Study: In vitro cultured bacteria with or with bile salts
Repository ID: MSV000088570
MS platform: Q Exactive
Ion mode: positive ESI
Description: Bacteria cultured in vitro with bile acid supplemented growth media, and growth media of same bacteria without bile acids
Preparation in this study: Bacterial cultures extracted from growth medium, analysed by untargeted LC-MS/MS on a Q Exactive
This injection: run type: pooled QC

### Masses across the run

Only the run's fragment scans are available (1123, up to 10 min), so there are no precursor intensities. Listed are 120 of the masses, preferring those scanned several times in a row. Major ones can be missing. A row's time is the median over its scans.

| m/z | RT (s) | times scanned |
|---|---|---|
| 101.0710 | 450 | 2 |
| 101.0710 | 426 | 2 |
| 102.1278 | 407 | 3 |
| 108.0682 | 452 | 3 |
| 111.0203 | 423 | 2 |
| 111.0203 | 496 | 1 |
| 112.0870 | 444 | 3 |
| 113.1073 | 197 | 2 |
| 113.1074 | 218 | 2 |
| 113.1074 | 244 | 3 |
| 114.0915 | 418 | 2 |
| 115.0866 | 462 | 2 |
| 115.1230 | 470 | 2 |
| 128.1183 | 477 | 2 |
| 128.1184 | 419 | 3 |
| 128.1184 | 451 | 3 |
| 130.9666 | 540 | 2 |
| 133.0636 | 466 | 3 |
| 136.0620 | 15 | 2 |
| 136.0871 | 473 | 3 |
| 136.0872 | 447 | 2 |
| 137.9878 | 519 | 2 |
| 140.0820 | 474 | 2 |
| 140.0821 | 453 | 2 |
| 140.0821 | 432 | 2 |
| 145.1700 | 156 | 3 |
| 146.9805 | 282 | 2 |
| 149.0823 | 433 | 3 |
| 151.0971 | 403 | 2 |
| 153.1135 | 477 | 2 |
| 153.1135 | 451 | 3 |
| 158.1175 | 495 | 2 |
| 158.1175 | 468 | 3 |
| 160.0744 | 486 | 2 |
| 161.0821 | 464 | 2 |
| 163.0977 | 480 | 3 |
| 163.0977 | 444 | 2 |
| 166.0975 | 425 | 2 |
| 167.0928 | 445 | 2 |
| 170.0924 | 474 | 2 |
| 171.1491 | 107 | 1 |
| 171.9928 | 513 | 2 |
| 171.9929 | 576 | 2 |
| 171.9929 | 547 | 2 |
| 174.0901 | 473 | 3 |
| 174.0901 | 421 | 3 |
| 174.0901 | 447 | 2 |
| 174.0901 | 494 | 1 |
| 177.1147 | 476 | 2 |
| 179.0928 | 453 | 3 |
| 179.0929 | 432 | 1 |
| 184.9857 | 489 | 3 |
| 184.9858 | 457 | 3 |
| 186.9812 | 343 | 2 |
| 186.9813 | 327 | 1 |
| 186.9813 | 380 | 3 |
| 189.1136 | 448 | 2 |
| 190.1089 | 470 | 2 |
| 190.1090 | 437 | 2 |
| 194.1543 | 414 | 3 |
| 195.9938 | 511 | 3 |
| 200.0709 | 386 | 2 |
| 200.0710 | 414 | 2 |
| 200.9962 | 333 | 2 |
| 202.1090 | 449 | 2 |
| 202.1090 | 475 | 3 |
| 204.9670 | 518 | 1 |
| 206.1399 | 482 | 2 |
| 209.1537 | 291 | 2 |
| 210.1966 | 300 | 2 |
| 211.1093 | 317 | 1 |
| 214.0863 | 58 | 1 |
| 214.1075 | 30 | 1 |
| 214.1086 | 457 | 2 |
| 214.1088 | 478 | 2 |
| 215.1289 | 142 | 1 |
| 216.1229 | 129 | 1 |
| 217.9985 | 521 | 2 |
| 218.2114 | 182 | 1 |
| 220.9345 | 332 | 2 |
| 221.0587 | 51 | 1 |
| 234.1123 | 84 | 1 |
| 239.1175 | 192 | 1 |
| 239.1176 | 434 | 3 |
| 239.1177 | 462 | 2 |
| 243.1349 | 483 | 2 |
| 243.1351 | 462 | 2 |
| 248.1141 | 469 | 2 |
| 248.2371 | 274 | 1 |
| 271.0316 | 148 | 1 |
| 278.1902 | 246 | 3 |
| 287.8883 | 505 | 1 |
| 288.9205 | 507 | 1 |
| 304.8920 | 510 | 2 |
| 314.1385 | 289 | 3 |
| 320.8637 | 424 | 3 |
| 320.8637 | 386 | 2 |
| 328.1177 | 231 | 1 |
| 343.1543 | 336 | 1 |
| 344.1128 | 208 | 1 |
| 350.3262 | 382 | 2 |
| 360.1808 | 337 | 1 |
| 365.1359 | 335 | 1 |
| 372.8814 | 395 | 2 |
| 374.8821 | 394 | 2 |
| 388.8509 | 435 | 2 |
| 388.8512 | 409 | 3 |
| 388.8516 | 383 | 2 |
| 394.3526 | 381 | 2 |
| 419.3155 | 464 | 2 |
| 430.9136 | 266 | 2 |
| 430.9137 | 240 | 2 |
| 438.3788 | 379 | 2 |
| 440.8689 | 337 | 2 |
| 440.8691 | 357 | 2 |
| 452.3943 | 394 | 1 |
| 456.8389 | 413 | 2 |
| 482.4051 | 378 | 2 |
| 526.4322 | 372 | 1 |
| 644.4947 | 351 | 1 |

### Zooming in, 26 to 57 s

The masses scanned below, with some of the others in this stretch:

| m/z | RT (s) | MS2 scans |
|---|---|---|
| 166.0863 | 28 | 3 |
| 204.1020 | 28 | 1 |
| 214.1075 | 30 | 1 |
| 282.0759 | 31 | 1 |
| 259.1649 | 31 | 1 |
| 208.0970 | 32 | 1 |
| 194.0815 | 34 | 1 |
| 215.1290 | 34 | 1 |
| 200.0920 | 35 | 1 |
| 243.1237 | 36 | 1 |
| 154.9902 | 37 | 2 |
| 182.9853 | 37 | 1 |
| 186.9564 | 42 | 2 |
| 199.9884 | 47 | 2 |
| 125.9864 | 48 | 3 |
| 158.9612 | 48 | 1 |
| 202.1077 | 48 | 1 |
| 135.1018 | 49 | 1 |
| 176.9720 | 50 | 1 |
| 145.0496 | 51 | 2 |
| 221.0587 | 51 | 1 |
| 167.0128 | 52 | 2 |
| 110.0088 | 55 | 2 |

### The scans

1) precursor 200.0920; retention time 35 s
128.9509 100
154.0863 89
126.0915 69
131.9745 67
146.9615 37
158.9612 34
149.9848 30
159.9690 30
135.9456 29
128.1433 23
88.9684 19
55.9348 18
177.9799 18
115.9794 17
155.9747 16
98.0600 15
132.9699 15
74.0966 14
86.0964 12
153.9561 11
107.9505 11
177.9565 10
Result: Tentative composition C9H14NO4+. This ion alone may not settle the call. Some main peaks are unassigned, so the spectrum may be mixed.

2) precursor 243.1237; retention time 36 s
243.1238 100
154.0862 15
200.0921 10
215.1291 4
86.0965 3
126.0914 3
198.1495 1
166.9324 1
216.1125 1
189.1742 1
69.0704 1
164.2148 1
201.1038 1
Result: Precursor loses CO to 215.1291. Low-mass fragments fit 86.0965 C5H12N+, 69.0704 C5H9+. No confident formula. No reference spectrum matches.

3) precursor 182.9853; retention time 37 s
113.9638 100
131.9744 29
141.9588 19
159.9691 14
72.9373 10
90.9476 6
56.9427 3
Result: Likely inorganic or metal-containing ion. (p = 0.80)

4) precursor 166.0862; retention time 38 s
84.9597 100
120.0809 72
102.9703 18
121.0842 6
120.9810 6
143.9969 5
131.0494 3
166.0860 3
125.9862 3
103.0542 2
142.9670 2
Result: Composition C9H12NO2+; not identified further. A better scan would help confirm this. Some main peaks are unassigned, so the spectrum may be mixed.

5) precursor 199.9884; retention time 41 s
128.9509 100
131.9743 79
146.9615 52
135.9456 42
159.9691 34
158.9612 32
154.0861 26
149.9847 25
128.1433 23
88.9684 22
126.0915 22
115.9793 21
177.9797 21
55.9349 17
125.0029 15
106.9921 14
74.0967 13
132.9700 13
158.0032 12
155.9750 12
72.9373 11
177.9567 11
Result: Likely inorganic or metal-containing ion. (p = 0.80)

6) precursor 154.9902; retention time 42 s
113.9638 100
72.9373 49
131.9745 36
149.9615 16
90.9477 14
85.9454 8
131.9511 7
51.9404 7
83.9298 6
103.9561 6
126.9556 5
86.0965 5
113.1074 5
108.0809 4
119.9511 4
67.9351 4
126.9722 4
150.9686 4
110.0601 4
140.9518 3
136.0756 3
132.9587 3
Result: Likely inorganic or metal-containing ion. (p = 0.80)

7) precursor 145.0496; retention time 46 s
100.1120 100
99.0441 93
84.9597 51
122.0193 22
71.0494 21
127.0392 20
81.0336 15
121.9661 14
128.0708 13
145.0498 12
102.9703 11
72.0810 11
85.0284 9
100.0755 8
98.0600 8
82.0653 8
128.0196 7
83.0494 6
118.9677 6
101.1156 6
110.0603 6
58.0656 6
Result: Composition C6H9O4+; not identified further. Some main peaks are unassigned, so the spectrum may be mixed.

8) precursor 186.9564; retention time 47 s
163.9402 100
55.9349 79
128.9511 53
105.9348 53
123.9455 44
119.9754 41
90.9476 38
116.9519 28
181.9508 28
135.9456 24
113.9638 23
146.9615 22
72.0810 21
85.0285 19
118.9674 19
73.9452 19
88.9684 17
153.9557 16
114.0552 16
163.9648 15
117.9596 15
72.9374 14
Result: Likely inorganic or metal-containing ion. (p = 0.80)

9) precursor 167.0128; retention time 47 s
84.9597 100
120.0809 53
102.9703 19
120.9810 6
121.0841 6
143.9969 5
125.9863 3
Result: Likely calcium adduct ion: CaC5H7N2O2+. (p = 0.86)

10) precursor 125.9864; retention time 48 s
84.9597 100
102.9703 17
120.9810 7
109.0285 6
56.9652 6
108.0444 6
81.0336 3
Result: Likely calcium adduct ion: CaC3H4NO2+. (p = 0.65)

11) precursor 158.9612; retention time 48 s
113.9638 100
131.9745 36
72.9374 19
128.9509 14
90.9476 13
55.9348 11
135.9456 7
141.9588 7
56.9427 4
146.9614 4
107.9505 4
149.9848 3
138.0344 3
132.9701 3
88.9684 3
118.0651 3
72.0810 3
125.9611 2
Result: Likely inorganic or metal-containing ion. (p = 0.80)

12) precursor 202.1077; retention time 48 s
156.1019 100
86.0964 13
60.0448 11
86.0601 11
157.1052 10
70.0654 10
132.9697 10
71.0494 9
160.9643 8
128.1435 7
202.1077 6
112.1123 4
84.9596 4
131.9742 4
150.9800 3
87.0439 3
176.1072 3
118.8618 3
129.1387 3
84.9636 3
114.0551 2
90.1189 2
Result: Likely formula C9H15NO4 ([M+H]+, ion C9H16NO4+). (p = 0.89). Class: Carboxylic acids and derivatives.
Possible structures for C9H15NO4 [M+H]+ (probability):
- CC(C)C(=O)C(=O)NCCCC(=O)O (in silico) 7%
- CCC(C(=O)O)N1CCCC1C(=O)O 7%
- CCCC(=O)C(=O)NCCCC(=O)O (in silico) 5%
- something else 81%
Peaks:
- 202.1077 precursor
- 156.1019 C8H14NO2+ (CH2O2 lost)
- 112.1123 C7H14N+ (C2H2O4 lost)
- 86.0964 C5H12N+ (C4H4O4 lost)
- 86.0601 C4H8NO+ (C5H8O3 lost)
- 71.0494 C4H7O+ (C5H9NO3 lost)
- 70.0654 C4H8N+ (C5H8O4 lost)
- 60.0448 C2H6NO+ (C7H10O3 lost)

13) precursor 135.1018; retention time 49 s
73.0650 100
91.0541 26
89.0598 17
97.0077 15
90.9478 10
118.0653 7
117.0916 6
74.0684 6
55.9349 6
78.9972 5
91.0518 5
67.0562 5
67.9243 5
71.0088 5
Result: [M+H]+ of C6H14O3, probably 2-(2-Ethoxyethoxy)ethanol, CCOCCOCCO. (p = 0.76). Class: Organooxygen compounds.
Possible structures for C6H14O3 [M+H]+ (probability):
- 2-(2-Ethoxyethoxy)ethanol, CCOCCOCCO 76%
- something else 24%
Peaks:
- 117.0916 C6H13O2+ (H2O lost)
- 89.0598 C4H9O2+ (C2H6O lost)
- 73.0650 C4H9O+ (piece *CCOCC)

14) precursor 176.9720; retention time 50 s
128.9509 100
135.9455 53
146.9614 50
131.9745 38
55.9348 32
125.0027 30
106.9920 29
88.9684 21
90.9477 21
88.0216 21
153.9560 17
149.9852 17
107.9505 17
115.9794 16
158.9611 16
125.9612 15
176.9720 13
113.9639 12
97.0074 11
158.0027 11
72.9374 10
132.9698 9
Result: Likely inorganic or metal-containing ion. (p = 0.80)

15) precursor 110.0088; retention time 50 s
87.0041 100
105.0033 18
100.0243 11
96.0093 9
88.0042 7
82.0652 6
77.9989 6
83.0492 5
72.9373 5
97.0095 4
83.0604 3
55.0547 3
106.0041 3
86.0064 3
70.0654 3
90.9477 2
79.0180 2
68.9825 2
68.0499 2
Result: Likely magnesium adduct ion: MgC3H4NO2+. (p = 0.94)

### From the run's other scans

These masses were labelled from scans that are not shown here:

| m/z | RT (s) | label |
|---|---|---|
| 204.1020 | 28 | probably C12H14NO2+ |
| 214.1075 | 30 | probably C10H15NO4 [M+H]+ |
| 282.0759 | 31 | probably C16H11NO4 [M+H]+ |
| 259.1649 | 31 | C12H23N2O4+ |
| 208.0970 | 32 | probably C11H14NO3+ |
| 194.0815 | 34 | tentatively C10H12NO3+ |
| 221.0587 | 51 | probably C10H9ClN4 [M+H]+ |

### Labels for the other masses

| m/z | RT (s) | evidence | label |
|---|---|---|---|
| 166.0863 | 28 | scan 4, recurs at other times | probably C9H12NO2+ (the spectrum may be mixed) (perhaps background, or a peak's tail) |
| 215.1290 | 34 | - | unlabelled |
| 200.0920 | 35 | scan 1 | tentatively C9H14NO4+ (the spectrum may be mixed) |
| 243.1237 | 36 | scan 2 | unlabelled |
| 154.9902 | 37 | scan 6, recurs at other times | probably an inorganic or metal-containing ion (perhaps background, or a peak's tail) |
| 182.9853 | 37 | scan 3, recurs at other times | probably an inorganic or metal-containing ion (perhaps background, or a peak's tail) |
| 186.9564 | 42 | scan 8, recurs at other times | probably an inorganic or metal-containing ion (perhaps background, or a peak's tail) |
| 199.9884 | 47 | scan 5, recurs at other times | probably an inorganic or metal-containing ion (perhaps background, or a peak's tail) |
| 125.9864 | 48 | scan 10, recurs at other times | probably a calcium adduct ion (perhaps background, or a peak's tail) |
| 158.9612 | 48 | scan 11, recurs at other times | probably an inorganic or metal-containing ion (perhaps background, or a peak's tail) |
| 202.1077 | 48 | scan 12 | probably C9H15NO4 [M+H]+ |
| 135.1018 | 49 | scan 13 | likely 2-(2-Ethoxyethoxy)ethanol, C6H14O3 [M+H]+, usually a lab contaminant |
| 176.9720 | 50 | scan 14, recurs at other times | probably an inorganic or metal-containing ion (perhaps background, or a peak's tail) |
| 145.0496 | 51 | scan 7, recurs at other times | probably C6H9O4+ (the spectrum may be mixed) (perhaps background, or a peak's tail) |
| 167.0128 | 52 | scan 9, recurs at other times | probably a calcium adduct ion (perhaps background, or a peak's tail) |
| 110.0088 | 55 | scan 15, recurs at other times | probably a magnesium adduct ion (perhaps background, or a peak's tail) |